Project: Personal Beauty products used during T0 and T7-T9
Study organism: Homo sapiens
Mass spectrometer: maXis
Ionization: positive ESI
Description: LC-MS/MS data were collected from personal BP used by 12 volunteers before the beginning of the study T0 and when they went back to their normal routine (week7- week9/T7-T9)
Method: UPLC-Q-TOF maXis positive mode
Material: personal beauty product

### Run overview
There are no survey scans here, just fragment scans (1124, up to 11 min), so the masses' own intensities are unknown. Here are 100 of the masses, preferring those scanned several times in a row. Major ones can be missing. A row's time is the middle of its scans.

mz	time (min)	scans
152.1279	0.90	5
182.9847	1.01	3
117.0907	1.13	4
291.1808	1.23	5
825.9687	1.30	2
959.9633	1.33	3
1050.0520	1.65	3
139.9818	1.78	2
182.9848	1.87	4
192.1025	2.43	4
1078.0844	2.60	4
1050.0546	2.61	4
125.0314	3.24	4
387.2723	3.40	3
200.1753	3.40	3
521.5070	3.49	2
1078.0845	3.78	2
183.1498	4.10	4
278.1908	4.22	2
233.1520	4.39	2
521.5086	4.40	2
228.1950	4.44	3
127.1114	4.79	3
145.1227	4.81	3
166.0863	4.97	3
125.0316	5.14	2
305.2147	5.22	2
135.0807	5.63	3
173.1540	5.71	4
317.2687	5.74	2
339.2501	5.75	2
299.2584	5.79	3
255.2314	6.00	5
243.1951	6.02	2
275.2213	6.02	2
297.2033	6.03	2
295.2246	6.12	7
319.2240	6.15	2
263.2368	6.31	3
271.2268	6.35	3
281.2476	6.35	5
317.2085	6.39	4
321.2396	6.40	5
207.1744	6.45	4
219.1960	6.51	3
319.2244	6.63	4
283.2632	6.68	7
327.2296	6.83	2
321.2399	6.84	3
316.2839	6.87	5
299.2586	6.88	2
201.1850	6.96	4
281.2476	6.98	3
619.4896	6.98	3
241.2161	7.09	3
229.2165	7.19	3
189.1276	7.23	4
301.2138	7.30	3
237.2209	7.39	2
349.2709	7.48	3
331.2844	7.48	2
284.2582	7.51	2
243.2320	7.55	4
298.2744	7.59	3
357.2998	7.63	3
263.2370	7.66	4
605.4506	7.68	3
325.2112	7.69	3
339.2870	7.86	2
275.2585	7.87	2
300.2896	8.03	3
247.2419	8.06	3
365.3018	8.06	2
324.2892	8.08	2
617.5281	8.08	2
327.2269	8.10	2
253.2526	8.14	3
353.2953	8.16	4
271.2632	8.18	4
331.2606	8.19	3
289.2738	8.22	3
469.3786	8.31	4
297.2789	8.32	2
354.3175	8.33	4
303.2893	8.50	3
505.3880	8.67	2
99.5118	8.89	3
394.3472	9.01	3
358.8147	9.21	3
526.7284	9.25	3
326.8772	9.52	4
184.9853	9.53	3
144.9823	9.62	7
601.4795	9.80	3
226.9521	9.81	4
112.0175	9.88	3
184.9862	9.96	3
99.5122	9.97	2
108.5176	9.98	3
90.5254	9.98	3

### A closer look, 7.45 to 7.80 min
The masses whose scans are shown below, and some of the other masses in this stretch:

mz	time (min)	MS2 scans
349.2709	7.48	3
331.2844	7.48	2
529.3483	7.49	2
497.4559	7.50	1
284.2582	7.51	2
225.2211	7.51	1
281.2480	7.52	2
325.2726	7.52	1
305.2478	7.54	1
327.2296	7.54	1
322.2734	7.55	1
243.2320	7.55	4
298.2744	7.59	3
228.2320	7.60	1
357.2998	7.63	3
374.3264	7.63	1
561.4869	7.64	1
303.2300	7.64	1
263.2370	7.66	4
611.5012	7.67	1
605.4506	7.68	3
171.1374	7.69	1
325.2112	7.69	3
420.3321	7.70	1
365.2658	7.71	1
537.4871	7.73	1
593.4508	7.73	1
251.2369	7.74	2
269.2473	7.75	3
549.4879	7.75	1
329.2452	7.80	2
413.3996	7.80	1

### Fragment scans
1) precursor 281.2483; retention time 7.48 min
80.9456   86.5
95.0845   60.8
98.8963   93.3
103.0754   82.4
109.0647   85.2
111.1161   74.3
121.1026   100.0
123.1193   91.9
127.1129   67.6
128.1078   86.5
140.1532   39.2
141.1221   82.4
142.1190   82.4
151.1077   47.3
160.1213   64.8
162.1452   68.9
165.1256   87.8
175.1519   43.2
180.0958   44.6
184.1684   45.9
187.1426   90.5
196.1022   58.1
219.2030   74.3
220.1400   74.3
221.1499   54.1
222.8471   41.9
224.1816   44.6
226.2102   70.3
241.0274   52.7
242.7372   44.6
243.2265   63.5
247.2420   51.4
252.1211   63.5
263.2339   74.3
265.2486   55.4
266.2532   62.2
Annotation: Small ions: 127.1129 C8H15O+, 111.1161 C8H15+.

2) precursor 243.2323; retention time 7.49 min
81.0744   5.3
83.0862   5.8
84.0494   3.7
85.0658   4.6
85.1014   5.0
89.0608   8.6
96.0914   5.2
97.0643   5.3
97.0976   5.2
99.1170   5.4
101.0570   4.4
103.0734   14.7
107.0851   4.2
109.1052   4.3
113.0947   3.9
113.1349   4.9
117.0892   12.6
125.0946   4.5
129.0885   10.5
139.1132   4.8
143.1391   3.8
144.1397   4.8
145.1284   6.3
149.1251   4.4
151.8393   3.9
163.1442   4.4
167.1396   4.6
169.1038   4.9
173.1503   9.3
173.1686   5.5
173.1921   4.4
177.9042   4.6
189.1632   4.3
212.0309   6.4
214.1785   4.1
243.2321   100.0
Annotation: Ion formula C15H31O2+; adduct and structure open.

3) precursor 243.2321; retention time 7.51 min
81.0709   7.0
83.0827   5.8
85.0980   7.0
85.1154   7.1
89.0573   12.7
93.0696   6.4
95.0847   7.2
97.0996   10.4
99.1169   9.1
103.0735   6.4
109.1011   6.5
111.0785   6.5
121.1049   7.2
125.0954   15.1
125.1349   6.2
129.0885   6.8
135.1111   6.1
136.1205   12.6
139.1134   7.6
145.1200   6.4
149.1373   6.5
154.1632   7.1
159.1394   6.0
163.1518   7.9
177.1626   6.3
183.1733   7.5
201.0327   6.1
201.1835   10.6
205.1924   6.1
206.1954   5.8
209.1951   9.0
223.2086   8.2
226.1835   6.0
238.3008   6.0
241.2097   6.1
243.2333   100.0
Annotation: Ion formula C15H31O2+; adduct and structure open.

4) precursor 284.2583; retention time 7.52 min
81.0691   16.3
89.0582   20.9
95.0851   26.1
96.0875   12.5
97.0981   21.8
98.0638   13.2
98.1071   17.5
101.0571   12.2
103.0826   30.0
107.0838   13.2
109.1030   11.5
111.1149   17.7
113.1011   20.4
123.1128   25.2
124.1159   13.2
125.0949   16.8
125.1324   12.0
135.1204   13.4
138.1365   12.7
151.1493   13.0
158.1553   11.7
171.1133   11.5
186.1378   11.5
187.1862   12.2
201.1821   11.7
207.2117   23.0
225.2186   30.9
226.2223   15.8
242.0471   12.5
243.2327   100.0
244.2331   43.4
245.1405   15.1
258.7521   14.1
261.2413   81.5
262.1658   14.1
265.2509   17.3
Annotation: Best ion formula, uncertain: C17H34NO2+. Some main peaks are unassigned, so the spectrum may be mixed.

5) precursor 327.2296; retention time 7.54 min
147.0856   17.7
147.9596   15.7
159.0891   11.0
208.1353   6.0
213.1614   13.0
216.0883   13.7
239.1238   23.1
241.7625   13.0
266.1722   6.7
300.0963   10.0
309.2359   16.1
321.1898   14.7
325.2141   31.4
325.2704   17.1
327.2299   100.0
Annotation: Ion formula C20H32NaO2+; adduct and structure open. Another ion of the same compound would help confirm this.

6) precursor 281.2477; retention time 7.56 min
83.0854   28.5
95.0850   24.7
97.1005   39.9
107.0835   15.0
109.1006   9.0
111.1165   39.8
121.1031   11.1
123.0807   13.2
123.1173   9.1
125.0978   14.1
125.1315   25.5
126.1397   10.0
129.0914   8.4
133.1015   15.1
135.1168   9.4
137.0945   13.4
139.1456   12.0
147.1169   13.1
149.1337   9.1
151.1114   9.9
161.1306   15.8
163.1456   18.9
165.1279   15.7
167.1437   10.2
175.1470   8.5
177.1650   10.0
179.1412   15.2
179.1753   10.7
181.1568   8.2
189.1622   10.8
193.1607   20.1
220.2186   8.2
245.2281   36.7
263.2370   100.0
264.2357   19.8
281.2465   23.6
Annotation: Ion formula C18H33O2+; adduct and structure open. Confidence 1.00. Likely class: Fatty Acyls.
Assigned peaks:
m/z 281.2465 C18H33O2+ precursor
m/z 263.2370 C18H31O+
m/z 245.2281 C18H29+
m/z 177.1650 C13H21+
m/z 167.1437 C11H19O+
m/z 165.1279 C11H17O+
m/z 151.1114 C10H15O+
m/z 149.1337 C11H17+
m/z 147.1169 C11H15+
m/z 137.0945 C9H13O+
m/z 135.1168 C10H15+
m/z 133.1015 C10H13+
m/z 129.0914 C7H13O2+
m/z 125.1315 C9H17+
m/z 123.1173 C9H15+
m/z 123.0807 C8H11O+
m/z 111.1165 C8H15+
m/z 109.1006 C8H13+
m/z 97.1005 C7H13+
m/z 95.0850 C7H11+
m/z 83.0854 C6H11+

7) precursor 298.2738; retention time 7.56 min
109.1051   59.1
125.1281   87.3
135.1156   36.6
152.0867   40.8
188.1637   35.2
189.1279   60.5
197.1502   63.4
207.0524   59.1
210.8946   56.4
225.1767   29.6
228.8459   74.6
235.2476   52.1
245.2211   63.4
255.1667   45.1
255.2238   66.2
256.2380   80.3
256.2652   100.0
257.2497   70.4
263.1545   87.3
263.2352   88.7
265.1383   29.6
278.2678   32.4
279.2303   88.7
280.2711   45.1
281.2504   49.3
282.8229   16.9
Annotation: Ion formula C18H36NO2+; adduct and structure open. Some main peaks are unassigned, so the spectrum may be mixed.

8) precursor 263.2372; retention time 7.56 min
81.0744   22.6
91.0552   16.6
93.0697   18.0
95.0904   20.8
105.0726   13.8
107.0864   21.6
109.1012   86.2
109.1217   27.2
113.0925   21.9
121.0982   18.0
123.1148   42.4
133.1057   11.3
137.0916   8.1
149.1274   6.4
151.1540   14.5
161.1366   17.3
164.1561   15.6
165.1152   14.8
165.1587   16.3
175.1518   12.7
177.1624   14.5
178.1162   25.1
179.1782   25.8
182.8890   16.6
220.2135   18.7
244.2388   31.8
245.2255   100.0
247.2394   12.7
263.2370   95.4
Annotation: Ion formula C18H31O+; adduct and structure open.

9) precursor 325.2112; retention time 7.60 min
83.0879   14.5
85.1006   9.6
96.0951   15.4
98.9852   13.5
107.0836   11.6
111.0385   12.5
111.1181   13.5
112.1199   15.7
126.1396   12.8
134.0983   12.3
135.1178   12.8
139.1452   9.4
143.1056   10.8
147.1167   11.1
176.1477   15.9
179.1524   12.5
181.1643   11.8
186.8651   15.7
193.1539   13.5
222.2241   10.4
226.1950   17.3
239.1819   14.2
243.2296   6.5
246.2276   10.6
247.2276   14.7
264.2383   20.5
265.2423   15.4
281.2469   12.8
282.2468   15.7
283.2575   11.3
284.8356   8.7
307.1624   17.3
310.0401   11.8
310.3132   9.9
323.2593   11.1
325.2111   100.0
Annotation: Neutral losses: C6H10O4 to 179.1524. Small ions: 147.1167 C11H15+, 135.1178 C10H15+, 111.1181 C8H15+, 85.1006 C6H13+.

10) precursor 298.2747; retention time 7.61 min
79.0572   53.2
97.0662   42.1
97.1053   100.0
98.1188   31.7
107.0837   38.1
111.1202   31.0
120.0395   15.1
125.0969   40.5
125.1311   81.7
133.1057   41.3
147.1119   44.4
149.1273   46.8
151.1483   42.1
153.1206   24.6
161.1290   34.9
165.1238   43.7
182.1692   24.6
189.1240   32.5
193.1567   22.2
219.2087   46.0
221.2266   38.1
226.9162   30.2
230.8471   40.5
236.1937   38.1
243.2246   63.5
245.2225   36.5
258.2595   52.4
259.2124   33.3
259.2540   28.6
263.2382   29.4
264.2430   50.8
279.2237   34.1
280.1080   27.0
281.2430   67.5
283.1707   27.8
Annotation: Best ion formula, uncertain: C18H36NO2+. Some main peaks are unassigned, so the spectrum may be mixed.

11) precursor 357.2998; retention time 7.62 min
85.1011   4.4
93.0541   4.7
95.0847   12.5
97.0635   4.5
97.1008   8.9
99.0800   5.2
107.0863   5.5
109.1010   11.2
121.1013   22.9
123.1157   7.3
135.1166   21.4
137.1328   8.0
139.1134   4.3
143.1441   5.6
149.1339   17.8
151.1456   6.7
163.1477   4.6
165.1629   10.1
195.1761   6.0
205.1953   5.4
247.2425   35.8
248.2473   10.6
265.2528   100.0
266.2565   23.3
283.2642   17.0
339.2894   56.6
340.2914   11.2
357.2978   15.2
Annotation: Tentative: MG 18:1 (C21H40O4, [M+H]+). Belongs to monoacylglycerol.
Assigned peaks:
m/z 357.2978 C21H41O4+ precursor
m/z 339.2894 C21H39O3+
m/z 283.2642 C18H35O2+
m/z 265.2528 C18H33O+
m/z 247.2425 C18H31+
m/z 165.1629 C12H21+
m/z 163.1477 C12H19+
m/z 143.1441 C9H19O+
m/z 137.1328 C10H17+
m/z 135.1166 C10H15+
m/z 123.1157 C9H15+
m/z 121.1013 C9H13+
m/z 109.1010 C8H13+
m/z 107.0863 C8H11+
m/z 99.0800 C6H11O+
m/z 97.1008 C7H13+
m/z 97.0635 C6H9O+
m/z 95.0847 C7H11+
m/z 85.1011 C6H13+

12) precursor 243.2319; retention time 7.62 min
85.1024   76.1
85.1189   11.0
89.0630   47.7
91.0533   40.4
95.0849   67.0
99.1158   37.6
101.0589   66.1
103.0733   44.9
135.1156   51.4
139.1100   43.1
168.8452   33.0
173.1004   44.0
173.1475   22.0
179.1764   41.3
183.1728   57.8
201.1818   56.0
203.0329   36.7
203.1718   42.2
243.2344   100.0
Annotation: Ranked ion formulas (unconfirmed): C15H31O2+ 0.33. Small ions: 99.1158 C7H15+, 85.1024 C6H13+.

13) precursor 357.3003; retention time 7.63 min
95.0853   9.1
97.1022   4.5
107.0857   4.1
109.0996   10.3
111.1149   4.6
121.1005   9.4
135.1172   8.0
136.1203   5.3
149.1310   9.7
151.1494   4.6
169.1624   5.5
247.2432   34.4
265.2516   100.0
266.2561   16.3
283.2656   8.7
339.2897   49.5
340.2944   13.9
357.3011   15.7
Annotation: C21H40O4, [M+H]+: MG 18:1 or an isomer (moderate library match). Compound class: monoacylglycerol.
Assigned peaks:
m/z 357.3011 C21H41O4+ precursor
m/z 339.2897 C21H39O3+
m/z 265.2516 C18H33O+
m/z 247.2432 C18H31+
m/z 151.1494 C11H19+
m/z 149.1310 C11H17+
m/z 135.1172 C10H15+
m/z 121.1005 C9H13+
m/z 107.0857 C8H11+
m/z 97.1022 C7H13+
m/z 95.0853 C7H11+

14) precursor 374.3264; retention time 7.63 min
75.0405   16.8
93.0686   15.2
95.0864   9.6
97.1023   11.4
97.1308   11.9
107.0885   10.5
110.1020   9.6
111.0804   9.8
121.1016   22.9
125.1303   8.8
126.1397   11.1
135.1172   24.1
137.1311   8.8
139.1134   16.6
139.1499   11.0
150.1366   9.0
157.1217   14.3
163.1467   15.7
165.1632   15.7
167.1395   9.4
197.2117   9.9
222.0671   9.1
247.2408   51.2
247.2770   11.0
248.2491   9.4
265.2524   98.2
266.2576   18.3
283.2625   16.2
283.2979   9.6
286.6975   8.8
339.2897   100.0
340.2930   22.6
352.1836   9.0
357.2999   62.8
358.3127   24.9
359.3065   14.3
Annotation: Elutes with scan 11, and together they fit one molecule, C21H40O4, as [M+H]+ there and [M+NH4]+ here. Likely the lipid MG 18:1 (C21H40O4, [M+NH4]+). Confidence 0.85.
Assigned peaks:
m/z 357.2999 C21H41O4+
m/z 339.2897 C21H39O3+
m/z 283.2979 C19H39O+
m/z 283.2625 C18H35O2+
m/z 265.2524 C18H33O+
m/z 247.2408 C18H31+
m/z 165.1632 C12H21+
m/z 163.1467 C12H19+
m/z 157.1217 C9H17O2+
m/z 137.1311 C10H17+
m/z 135.1172 C10H15+
m/z 121.1016 C9H13+
m/z 111.0804 C7H11O+
m/z 97.1023 C7H13+
m/z 95.0864 C7H11+
m/z 93.0686 C7H9+

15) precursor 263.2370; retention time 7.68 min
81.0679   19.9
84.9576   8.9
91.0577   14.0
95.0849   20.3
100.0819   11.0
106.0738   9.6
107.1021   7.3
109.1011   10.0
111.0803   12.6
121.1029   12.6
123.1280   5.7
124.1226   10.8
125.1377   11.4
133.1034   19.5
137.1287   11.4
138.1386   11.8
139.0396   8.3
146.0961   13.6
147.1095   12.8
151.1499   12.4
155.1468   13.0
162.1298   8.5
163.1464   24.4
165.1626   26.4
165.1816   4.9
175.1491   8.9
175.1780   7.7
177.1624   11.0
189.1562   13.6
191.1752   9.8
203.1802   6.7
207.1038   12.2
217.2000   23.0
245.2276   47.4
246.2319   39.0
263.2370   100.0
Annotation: Ion formula C18H31O+; adduct and structure open.

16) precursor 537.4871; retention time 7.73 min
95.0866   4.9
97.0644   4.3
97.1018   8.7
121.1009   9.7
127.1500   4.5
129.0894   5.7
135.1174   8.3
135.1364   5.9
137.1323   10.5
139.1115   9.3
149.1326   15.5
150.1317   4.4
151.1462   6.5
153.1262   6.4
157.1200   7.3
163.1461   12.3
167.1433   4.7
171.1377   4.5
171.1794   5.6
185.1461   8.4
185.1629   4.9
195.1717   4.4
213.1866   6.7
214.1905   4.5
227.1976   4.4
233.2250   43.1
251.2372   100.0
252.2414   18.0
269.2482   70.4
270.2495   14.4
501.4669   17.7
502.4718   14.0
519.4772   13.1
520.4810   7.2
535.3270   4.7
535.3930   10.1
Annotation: Ion formula C34H65O4+; adduct and structure open. Confidence 1.00. Likely class: Fatty Acyls.
Assigned peaks:
m/z 519.4772 C34H63O3+
m/z 501.4669 C34H61O2+
m/z 269.2482 C17H33O2+
m/z 251.2372 C17H31O+
m/z 233.2250 C17H29+
m/z 213.1866 C13H25O2+
m/z 171.1377 C10H19O2+
m/z 167.1433 C11H19O+
m/z 153.1262 C10H17O+
m/z 149.1326 C11H17+
m/z 139.1115 C9H15O+
m/z 137.1323 C10H17+
m/z 135.1174 C10H15+
m/z 129.0894 C7H13O2+
m/z 121.1009 C9H13+
m/z 97.1018 C7H13+
m/z 97.0644 C6H9O+
m/z 95.0866 C7H11+

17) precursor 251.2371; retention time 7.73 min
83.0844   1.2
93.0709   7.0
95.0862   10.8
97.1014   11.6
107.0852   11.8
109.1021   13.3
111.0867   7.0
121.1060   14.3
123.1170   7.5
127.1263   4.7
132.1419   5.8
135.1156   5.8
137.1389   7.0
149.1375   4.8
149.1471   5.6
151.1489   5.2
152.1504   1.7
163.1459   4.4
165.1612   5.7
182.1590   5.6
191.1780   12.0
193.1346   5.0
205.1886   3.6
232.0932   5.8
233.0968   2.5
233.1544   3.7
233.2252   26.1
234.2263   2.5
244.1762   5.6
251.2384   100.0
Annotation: Ion formula C17H31O+; adduct and structure open. Confidence 1.00.
Assigned peaks:
m/z 251.2384 C17H31O+ precursor
m/z 233.2252 C17H29+
m/z 191.1780 C14H23+
m/z 151.1489 C11H19+
m/z 135.1156 C10H15+
m/z 123.1170 C9H15+
m/z 109.1021 C8H13+
m/z 107.0852 C8H11+
m/z 97.1014 C7H13+
m/z 95.0862 C7H11+
m/z 93.0709 C7H9+
m/z 83.0844 C6H11+

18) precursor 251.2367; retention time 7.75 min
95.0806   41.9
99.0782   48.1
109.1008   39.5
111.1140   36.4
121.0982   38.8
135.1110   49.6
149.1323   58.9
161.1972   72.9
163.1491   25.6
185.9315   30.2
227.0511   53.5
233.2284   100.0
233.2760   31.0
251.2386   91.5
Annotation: Likely formula C17H30O ([M+H]+, ion C17H31O+).

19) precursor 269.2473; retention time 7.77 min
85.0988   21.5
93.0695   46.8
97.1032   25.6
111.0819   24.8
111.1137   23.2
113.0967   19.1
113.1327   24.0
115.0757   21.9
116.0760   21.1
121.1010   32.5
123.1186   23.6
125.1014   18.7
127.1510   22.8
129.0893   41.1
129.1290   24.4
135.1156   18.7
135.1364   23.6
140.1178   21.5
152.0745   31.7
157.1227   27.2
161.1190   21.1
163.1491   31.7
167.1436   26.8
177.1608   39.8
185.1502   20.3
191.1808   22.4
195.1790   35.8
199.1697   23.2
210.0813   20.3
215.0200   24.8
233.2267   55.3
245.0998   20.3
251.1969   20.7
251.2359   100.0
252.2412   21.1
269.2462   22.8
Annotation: Ion formula C17H33O2+; adduct and structure open. Some main peaks are unassigned, so the spectrum may be mixed.

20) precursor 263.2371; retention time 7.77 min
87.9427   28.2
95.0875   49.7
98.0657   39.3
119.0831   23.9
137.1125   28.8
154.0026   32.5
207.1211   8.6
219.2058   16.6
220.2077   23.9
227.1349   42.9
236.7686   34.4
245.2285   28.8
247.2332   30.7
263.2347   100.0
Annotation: Ion formula C18H31O+; adduct and structure open. A better scan would help confirm this. Some main peaks are unassigned, so the spectrum may be mixed.

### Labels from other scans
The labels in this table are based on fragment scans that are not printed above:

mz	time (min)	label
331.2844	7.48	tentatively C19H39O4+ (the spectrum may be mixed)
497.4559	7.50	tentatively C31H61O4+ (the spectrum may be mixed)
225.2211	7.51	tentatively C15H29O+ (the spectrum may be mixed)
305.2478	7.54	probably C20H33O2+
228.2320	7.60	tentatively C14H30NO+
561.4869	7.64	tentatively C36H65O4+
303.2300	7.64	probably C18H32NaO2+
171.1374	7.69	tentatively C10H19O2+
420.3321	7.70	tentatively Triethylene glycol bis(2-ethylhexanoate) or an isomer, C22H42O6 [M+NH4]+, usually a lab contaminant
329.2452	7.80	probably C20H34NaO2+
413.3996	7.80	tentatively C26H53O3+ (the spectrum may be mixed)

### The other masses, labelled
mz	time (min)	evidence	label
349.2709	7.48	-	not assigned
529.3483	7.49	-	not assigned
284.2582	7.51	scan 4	tentatively C17H34NO2+ (the spectrum may be mixed)
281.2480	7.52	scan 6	C18H33O2+
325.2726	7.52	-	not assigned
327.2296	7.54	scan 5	probably C20H32NaO2+
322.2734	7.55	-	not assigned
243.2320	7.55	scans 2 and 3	probably C15H31O2+
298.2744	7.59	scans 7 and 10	probably C18H36NO2+ (the spectrum may be mixed)
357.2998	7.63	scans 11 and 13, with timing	probably [M+H]+ of the molecule that gives 374.3264 (likely MG 18:1)
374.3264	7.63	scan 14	likely MG 18:1, C21H40O4 [M+NH4]+
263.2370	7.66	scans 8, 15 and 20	probably C18H31O+
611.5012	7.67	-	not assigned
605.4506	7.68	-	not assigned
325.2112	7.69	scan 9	not assigned
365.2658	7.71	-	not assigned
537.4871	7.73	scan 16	C34H65O4+
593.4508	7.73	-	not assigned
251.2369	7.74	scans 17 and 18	probably C17H30O [M+H]+
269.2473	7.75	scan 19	probably C17H33O2+ (the spectrum may be mixed)
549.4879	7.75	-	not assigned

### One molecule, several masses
- At 7.63 min, 2 masses probably come from one molecule, likely MG 18:1 (C21H40O4): 374.3264 [M+NH4]+ and 357.2998 [M+H]+.